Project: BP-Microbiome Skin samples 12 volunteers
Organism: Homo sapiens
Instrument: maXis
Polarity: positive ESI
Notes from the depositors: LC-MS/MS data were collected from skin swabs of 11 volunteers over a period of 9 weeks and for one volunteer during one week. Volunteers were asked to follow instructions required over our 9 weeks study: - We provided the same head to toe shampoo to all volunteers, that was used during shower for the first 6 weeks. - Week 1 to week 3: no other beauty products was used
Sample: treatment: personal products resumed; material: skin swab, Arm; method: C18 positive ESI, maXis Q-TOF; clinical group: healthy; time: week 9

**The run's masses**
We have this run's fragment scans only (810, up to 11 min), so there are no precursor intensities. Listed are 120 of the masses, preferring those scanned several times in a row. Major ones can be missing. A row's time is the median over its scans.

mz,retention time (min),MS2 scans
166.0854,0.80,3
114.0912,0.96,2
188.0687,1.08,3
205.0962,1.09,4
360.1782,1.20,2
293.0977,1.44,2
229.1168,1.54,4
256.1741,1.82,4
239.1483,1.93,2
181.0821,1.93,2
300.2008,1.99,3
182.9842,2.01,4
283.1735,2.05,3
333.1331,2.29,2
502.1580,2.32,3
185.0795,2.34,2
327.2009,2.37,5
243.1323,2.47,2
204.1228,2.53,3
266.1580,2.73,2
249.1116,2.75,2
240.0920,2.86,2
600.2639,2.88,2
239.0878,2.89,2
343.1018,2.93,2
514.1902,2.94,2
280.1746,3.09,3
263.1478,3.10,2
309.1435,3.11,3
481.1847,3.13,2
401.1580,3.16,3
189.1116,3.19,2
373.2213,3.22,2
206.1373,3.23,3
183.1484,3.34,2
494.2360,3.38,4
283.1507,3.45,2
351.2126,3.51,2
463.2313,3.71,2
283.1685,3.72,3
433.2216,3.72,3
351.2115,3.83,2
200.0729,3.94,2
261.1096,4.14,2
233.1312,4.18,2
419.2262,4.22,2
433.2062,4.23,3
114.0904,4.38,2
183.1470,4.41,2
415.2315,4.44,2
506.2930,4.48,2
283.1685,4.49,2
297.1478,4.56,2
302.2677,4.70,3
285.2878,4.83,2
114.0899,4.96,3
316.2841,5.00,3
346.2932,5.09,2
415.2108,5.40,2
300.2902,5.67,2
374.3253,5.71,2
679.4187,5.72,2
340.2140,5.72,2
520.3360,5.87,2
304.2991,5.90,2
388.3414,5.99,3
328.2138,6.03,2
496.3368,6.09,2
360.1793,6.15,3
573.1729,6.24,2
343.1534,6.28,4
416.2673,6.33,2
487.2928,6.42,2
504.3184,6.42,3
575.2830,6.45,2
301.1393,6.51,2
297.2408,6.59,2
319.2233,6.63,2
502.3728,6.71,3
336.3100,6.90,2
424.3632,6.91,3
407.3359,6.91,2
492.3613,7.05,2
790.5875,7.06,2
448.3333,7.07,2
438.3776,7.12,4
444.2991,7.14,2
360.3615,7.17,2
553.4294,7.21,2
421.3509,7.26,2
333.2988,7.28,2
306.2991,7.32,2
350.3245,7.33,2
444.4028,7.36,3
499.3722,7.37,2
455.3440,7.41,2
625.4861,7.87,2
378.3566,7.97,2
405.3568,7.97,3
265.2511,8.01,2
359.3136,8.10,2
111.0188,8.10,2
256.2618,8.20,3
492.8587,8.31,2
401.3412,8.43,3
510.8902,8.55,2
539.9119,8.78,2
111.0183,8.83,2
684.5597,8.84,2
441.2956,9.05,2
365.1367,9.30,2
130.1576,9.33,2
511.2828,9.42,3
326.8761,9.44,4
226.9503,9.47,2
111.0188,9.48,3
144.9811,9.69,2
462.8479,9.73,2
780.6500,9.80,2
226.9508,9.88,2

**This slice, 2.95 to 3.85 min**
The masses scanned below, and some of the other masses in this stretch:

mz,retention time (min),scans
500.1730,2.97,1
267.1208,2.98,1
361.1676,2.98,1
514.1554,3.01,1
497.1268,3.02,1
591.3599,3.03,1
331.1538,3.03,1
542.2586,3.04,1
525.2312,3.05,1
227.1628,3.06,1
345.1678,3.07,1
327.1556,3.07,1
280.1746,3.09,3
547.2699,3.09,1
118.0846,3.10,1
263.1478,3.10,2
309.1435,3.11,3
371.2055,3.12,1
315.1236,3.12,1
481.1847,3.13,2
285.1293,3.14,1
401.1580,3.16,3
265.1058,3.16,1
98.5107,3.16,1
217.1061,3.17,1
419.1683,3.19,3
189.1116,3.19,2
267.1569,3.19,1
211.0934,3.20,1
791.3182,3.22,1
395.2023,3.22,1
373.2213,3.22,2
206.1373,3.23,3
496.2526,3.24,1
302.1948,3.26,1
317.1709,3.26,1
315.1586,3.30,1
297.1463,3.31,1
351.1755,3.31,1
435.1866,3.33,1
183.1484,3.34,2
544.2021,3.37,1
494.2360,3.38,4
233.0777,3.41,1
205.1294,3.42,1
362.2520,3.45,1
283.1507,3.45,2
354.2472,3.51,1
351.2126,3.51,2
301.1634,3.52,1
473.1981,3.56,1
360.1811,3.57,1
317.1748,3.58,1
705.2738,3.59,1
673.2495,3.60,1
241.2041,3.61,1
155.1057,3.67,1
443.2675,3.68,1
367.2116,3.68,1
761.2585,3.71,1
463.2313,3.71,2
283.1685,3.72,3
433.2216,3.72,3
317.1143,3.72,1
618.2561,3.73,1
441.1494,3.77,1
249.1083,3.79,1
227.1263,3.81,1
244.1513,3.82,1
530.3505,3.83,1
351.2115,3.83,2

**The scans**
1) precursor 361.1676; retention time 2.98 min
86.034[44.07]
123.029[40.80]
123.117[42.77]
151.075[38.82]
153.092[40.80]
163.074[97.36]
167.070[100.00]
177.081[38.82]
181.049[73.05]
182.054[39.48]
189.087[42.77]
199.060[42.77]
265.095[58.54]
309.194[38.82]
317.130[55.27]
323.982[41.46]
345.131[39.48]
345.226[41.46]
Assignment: Composition C20H25O6+; not identified further. A better scan would help confirm this. Some main peaks are unassigned, so the spectrum may be mixed.

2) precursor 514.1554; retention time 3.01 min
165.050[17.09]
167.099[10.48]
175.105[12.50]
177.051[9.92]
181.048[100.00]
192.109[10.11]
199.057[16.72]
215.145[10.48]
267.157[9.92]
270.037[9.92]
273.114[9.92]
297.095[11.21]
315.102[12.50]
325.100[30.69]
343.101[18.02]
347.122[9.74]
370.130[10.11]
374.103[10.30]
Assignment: Best ion formula, uncertain: C22H28NO13+.
Peak formulas, by exact mass: 181.048: C9H9O4+; 267.157: C15H23O4+; 297.095: C14H17O7+; 315.102: C21H15O3+; 343.101: C15H19O9+ (loss of C7H9NO4); 370.130: C20H20NO6+

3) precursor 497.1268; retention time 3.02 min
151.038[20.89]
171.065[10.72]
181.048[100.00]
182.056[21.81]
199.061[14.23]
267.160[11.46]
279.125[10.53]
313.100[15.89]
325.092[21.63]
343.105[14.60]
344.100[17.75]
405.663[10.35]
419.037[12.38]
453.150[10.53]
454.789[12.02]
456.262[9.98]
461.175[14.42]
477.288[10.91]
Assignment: Best ion formula, uncertain: C22H25O13+. A better scan would help confirm this.
Structure candidates for C22H24O13 [M+H]+, most likely first: COc1cc(C(=O)OCC2OC(Oc3ccc(O)c(C(=O)O)c3)C(O)C(O)C2O)cc(OC)c1O: 0.09; COc1cc(C(=O)OCC2OC(Oc3cc(C(=O)O)ccc3O)C(O)C(O)C2O)cc(OC)c1O: 0.05; none of these: 0.86
Peak formulas, by exact mass: 151.038: C8H7O3+; 171.065: C8H11O4+; 181.048: C9H9O4+; 199.061: C9H11O5+; 325.092: C15H17O8+ (loss of C7H8O5)

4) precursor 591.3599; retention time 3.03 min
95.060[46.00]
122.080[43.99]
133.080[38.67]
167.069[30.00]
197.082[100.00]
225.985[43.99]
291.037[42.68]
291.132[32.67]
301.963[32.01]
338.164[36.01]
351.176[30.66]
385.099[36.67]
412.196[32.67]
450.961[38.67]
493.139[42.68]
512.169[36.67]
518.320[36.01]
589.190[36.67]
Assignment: Best ion formula, uncertain: C26H55O14+. A better scan would help confirm this. Some main peaks are unassigned, so the spectrum may be mixed.

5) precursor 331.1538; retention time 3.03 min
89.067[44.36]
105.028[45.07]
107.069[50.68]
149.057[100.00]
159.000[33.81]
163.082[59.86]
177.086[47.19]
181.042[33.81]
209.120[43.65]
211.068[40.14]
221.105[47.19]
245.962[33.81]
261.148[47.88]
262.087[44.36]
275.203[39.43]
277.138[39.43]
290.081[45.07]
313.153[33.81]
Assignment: Best ion formula, uncertain: C19H23O5+. A better scan would help confirm this. Some main peaks are unassigned, so the spectrum may be mixed.

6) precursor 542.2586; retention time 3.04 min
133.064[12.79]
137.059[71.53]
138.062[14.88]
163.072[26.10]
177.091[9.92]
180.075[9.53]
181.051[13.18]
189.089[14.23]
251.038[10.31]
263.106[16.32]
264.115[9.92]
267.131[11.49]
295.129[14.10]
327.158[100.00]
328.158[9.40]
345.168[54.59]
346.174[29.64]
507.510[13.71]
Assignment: Likely formula C26H36O11 ([M+NH4]+, ion C26H40NO11+).
Structure candidates for C26H36O11 [M+NH4]+, most likely first: COc1cc(CC(CO)C(CO)Cc2ccc(OC3OC(CO)C(O)C(O)C3O)c(OC)c2)ccc1O: 0.27; COc1cc(CCC(OC2OC(CO)C(O)C(O)C2O)C(O)CCCc2ccc(O)c(O)c2)ccc1O: 0.08; none of these: 0.65
Peak formulas, by exact mass: 133.064: C9H9O+; 137.059: C8H9O2+; 177.091: C11H13O2+; 189.089: C12H13O2+; 251.038: C8H11O9+; 263.106: C18H15O2+; 328.158: C12H26NO9+; 345.168: C20H25O5+ (loss of C6H15NO6)

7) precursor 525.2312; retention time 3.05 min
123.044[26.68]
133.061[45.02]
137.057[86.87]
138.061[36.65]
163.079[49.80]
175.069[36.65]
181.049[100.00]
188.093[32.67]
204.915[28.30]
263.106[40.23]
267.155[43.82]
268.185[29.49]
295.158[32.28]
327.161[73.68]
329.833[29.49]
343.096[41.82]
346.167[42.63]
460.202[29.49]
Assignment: Best ion formula, uncertain: C26H37O11+. A better scan would help confirm this. Some main peaks are unassigned, so the spectrum may be mixed.

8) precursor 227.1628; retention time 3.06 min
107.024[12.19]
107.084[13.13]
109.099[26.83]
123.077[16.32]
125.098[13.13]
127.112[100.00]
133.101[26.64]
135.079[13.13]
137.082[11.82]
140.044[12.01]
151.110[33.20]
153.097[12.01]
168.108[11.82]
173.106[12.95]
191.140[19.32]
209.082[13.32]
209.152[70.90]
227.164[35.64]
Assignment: Best ion formula, uncertain: C13H23O3+. Some main peaks are unassigned, so the spectrum may be mixed.

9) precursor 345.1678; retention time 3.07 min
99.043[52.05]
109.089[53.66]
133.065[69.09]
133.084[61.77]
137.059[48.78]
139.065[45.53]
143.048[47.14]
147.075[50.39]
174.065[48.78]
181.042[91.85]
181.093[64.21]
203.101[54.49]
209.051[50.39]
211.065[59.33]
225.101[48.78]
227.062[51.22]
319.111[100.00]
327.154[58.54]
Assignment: Composition C20H25O5+; not identified further. A better scan would help confirm this. Some main peaks are unassigned, so the spectrum may be mixed.

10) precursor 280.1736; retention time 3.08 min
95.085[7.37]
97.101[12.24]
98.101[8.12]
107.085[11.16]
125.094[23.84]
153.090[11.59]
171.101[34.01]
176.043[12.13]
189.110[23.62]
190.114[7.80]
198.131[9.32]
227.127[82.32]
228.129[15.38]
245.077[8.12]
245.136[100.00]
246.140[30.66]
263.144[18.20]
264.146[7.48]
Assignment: Tentatively the lipid MG 9:1;O2 (C12H22O6, [M+NH4]+).
Peak formulas, by exact mass: 95.085: C7H11+; 97.101: C7H13+ (loss of C5H13NO6); 107.085: C8H11+; 153.090: C9H13O2+; 171.101: C9H15O3+; 189.110: C9H17O4+ (loss of C3H9NO2); 227.127: C12H19O4+ (loss of 2 H2O + NH3); 245.136: C12H21O5+ (loss of H2O + NH3)

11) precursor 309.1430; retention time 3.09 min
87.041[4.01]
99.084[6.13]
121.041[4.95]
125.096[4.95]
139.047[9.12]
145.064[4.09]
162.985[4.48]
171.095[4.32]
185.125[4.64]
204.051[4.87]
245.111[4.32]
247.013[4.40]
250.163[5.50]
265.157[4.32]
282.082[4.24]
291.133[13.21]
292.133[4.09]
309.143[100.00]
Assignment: Best ion formula, uncertain: C15H21N2O5+. A better scan would help confirm this.

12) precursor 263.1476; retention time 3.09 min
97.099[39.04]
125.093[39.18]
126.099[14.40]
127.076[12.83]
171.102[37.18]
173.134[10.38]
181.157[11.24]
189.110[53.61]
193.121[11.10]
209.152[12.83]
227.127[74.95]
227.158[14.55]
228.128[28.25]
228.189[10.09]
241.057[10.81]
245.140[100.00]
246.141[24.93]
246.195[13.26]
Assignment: Appears at about the same time as scan 10, and the two masses fit one molecule, C12H22O6, as [M+NH4]+ there and [M+H]+ here. The ion is then C12H23O6+.
Peak formulas, by exact mass: 127.076: C7H11O2+ (loss of C5H12O4); 171.102: C9H15O3+ (loss of C3H8O3); 189.110: C9H17O4+ (loss of C3H6O2); 227.127: C12H19O4+ (loss of 2 H2O); 245.140: C12H21O5+ (loss of H2O)

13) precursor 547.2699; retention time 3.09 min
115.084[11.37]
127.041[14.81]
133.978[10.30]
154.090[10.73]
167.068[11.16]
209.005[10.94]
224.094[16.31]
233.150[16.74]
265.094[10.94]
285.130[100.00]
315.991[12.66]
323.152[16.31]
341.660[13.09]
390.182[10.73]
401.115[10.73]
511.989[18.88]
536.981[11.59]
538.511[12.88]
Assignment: Appears at about the same time as scan 10, and the two masses fit one molecule, C12H22O6, as [M+NH4]+ there and [2M+Na]+ here. So this ion is probably C24H44NaO12+.

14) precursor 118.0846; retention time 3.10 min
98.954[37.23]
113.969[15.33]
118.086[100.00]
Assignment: Best ion formula, uncertain: C5H12NO2+.

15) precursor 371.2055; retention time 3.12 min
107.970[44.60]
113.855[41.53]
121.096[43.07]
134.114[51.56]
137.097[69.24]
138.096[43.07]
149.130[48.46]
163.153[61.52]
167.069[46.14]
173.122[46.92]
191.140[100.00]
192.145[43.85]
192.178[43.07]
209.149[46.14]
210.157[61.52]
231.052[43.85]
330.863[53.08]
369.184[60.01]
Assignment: Best ion formula, uncertain: C19H31O7+. Some main peaks are unassigned, so the spectrum may be mixed.

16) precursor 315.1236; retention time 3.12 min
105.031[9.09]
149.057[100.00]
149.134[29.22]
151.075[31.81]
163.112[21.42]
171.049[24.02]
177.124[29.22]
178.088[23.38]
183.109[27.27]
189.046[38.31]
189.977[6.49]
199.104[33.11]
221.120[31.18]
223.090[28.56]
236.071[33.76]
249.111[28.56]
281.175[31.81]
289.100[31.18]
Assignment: Best ion formula, uncertain: C18H19O5+. Another ion of the same compound would help confirm this. Some main peaks are unassigned, so the spectrum may be mixed.

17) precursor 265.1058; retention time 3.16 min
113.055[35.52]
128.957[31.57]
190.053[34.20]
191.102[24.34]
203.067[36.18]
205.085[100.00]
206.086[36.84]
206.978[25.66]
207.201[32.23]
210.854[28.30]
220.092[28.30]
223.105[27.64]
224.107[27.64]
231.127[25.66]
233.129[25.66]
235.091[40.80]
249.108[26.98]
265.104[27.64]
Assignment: Best ion formula, uncertain: C14H17O5+. A better scan would help confirm this. Some main peaks are unassigned, so the spectrum may be mixed.

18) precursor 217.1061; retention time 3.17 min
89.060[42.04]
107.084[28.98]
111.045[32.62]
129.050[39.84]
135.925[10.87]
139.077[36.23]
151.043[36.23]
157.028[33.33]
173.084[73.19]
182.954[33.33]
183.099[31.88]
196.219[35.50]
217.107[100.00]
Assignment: Best ion formula, uncertain: C10H17O5+. Another ion of the same compound would help confirm this. Some main peaks are unassigned, so the spectrum may be mixed.

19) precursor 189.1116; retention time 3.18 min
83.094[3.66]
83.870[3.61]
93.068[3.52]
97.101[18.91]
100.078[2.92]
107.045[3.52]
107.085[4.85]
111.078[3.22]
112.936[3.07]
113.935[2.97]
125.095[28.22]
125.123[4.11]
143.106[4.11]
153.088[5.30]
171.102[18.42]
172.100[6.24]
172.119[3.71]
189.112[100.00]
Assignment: Likely formula C9H16O4 ([M+H]+, ion C9H17O4+). A better scan would help confirm this.
Structure candidates for C9H16O4 [M+H]+, most likely first: Azelaic acid, O=C(O)CCCCCCCC(=O)O: 0.29; none of these: 0.71
Peak formulas, by exact mass: 97.101: C7H13+ (loss of C2H4O4); 107.085: C8H11+; 125.095: C8H13O+ (loss of CH2O2 + H2O); 143.106: C8H15O2+ (loss of CH2O2); 171.102: C9H15O3+ (loss of H2O); 189.112: precursor

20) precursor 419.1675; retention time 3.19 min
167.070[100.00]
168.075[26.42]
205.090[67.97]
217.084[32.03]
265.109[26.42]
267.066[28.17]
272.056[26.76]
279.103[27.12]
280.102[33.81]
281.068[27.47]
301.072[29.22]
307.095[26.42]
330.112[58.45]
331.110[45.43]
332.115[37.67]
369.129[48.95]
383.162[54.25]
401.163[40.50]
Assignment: Composition C22H27O8+; not identified further. A better scan would help confirm this. Some main peaks are unassigned, so the spectrum may be mixed.

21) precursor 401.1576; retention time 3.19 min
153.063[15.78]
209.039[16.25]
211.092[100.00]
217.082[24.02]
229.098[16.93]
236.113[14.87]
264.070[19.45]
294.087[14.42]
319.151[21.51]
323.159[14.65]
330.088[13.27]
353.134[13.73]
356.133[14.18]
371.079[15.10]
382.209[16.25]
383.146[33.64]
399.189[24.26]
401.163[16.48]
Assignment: Best ion formula, uncertain: C22H25O7+. A better scan would help confirm this. Some main peaks are unassigned, so the spectrum may be mixed.

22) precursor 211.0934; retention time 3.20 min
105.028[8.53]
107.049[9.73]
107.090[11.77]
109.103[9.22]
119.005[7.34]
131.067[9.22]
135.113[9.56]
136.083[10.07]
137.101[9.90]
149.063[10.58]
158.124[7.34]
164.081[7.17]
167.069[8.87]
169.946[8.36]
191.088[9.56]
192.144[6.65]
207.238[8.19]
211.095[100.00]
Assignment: Comes out with scan 19, and together they fit one molecule, C9H16O4, as [M+H]+ there and [M+Na]+ here. So this ion is probably C9H16NaO4+.

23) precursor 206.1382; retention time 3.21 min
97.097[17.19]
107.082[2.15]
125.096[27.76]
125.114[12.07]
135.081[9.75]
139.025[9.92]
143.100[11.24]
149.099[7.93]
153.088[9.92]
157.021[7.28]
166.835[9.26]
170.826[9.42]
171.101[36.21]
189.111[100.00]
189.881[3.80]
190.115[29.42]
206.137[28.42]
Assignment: Comes out with scan 19, and the two masses fit one molecule, C9H16O4, as [M+H]+ there and [M+NH4]+ here. [M+NH4]+ of C9H16O4, probably Azelaic acid, O=C(O)CCCCCCCC(=O)O. Likely class: Fatty Acyls. A better scan would help confirm this.
Structure candidates for C9H16O4 [M+NH4]+, most likely first: Azelaic acid, O=C(O)CCCCCCCC(=O)O: 0.84; none of these: 0.16
Peak formulas, by exact mass: 125.096: C8H13O+; 135.081: C9H11O+; 171.101: C9H15O3+ (loss of H2O + NH3); 189.111: C9H17O4+ (loss of NH3); 206.137: precursor

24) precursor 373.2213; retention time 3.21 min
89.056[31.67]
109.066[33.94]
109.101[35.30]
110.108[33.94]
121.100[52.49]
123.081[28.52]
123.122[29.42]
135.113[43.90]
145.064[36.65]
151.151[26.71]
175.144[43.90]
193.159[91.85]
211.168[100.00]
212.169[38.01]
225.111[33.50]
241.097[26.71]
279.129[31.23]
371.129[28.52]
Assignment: Likely formula C19H32O7 ([M+H]+, ion C19H33O7+). Some main peaks are unassigned, so the spectrum may be mixed.

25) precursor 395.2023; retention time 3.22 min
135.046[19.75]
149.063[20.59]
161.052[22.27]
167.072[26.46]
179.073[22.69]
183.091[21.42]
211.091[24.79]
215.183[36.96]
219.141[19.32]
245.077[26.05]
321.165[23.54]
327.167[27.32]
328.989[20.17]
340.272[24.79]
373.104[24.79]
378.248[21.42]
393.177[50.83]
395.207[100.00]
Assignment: Elutes with scan 24, and together they fit one molecule, C19H32O7, as [M+H]+ there and [M+Na]+ here. So this ion is probably C19H32NaO7+.

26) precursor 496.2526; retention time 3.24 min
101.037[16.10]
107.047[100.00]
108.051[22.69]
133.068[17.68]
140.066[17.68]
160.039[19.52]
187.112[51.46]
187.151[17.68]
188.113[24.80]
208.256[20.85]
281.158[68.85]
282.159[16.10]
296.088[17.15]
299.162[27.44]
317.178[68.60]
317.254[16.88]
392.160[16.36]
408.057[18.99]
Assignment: Best ion formula, uncertain: C25H38NO9+.

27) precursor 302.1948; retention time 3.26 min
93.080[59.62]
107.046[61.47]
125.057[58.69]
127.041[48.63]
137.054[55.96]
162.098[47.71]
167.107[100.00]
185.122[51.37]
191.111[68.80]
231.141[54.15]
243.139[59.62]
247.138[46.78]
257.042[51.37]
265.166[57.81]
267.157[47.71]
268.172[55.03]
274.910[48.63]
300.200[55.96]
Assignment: Best ion formula, uncertain: C15H28NO5+. A better scan would help confirm this. Some main peaks are unassigned, so the spectrum may be mixed.

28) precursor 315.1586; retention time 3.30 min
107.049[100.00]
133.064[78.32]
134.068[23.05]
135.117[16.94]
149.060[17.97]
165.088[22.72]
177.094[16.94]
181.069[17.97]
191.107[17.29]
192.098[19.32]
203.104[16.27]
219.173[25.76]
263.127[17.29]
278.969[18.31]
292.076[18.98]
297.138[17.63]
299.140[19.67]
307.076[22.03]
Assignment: Composition C19H23O4+; not identified further. Possibly formed in the source. Some main peaks are unassigned, so the spectrum may be mixed.

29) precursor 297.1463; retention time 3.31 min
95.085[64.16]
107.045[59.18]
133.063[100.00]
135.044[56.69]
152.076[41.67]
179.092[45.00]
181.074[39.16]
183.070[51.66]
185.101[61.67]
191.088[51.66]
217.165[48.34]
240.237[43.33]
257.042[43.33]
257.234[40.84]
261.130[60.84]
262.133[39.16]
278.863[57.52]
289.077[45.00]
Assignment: Best ion formula, uncertain: C19H21O3+. A better scan would help confirm this. Some main peaks are unassigned, so the spectrum may be mixed.

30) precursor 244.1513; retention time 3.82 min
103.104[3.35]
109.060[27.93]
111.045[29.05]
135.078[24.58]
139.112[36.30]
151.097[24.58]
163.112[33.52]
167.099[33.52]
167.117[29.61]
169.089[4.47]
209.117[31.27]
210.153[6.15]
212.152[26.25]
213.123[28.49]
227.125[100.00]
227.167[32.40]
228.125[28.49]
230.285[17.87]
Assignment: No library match. No confident formula. Mass differences fit NH3 to 227.125.

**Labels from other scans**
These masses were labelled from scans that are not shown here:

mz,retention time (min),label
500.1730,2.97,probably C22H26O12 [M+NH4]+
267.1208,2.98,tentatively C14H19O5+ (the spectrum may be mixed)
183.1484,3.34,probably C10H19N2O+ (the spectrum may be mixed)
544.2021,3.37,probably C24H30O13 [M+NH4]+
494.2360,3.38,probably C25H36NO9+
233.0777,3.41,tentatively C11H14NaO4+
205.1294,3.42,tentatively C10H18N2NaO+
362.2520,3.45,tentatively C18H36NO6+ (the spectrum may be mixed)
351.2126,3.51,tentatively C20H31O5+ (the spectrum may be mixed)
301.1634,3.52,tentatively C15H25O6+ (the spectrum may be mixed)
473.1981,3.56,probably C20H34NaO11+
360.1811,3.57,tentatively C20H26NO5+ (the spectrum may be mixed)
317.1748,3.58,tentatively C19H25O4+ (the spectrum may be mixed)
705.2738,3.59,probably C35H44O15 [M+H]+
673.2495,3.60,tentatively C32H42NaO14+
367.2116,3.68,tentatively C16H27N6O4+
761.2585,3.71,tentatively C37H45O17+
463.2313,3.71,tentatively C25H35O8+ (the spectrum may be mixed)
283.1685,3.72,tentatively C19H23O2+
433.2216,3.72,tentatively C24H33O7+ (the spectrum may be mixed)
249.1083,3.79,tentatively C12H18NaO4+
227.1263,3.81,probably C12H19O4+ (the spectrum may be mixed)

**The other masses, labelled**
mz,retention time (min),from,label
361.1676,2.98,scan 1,probably C20H25O6+ (the spectrum may be mixed)
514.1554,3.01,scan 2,tentatively C22H28NO13+
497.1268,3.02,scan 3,tentatively C22H25O13+
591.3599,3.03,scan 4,tentatively C26H55O14+ (the spectrum may be mixed)
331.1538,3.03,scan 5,tentatively C19H23O5+ (the spectrum may be mixed)
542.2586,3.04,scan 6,probably C26H36O11 [M+NH4]+
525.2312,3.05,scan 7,tentatively C26H37O11+ (the spectrum may be mixed)
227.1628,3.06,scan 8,tentatively C13H23O3+ (the spectrum may be mixed)
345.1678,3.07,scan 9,probably C20H25O5+ (the spectrum may be mixed)
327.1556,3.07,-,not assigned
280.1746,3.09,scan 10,"tentatively MG 9:1;O2, C12H22O6 [M+NH4]+"
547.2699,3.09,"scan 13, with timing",probably [2M+Na]+ of the molecule that gives 280.1746 (tentatively MG 9:1;O2)
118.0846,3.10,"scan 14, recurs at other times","tentatively C5H12NO2+ (perhaps background, or a peak's tail)"
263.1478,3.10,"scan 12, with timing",probably [M+H]+ of the molecule that gives 280.1746 (tentatively MG 9:1;O2)
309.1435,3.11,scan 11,tentatively C15H21N2O5+
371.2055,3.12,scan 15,tentatively C19H31O7+ (the spectrum may be mixed)
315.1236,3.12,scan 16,tentatively C18H19O5+ (the spectrum may be mixed)
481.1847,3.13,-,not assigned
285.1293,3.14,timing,probably [M+Na]+ of the molecule that gives 280.1746 (tentatively MG 9:1;O2)
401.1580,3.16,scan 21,tentatively C22H25O7+ (the spectrum may be mixed)
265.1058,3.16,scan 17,tentatively C14H17O5+ (the spectrum may be mixed)
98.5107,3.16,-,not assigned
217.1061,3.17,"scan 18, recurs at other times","tentatively C10H17O5+ (the spectrum may be mixed) (perhaps background, or a peak's tail)"
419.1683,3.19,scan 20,probably C22H27O8+ (the spectrum may be mixed)
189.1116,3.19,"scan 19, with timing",probably [M+H]+ of the molecule that gives 206.1373 (likely Azelaic acid)
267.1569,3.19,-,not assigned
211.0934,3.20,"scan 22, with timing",probably [M+Na]+ of the molecule that gives 206.1373 (likely Azelaic acid)
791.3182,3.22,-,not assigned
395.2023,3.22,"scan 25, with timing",probably [M+Na]+ of the molecule that gives 373.2213 (C19H32O7)
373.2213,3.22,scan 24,probably C19H32O7 [M+H]+ (the spectrum may be mixed)
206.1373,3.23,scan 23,"likely Azelaic acid, C9H16O4 [M+NH4]+"
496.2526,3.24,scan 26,tentatively C25H38NO9+
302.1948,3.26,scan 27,tentatively C15H28NO5+ (the spectrum may be mixed)
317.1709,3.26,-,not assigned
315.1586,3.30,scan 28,probably C19H23O4+ (the spectrum may be mixed)
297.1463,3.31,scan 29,tentatively C19H21O3+ (the spectrum may be mixed)
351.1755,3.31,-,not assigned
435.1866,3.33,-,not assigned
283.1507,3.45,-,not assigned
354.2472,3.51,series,"probably an ethoxylated polymer, one of a series 44.026 Da apart in neutral mass"
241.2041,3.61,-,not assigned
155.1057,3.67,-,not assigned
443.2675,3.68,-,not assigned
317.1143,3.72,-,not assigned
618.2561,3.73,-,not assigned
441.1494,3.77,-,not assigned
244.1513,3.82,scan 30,not assigned
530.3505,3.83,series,"probably an ethoxylated polymer, one of a series 44.026 Da apart in neutral mass"
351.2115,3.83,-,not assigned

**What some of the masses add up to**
- At 3.09 min, 4 masses probably come from one molecule, tentatively MG 9:1;O2 (C12H22O6): 280.1746 [M+NH4]+, 263.1478 [M+H]+, 285.1293 [M+Na]+ and 547.2699 [2M+Na]+.
- At 3.22 min, 2 masses probably come from one molecule, C19H32O7: 373.2213 [M+H]+ and 395.2023 [M+Na]+.
- At 3.23 min, 3 masses probably come from one molecule, likely Azelaic acid (C9H16O4): 206.1373 [M+NH4]+, 189.1116 [M+H]+ and 211.0934 [M+Na]+.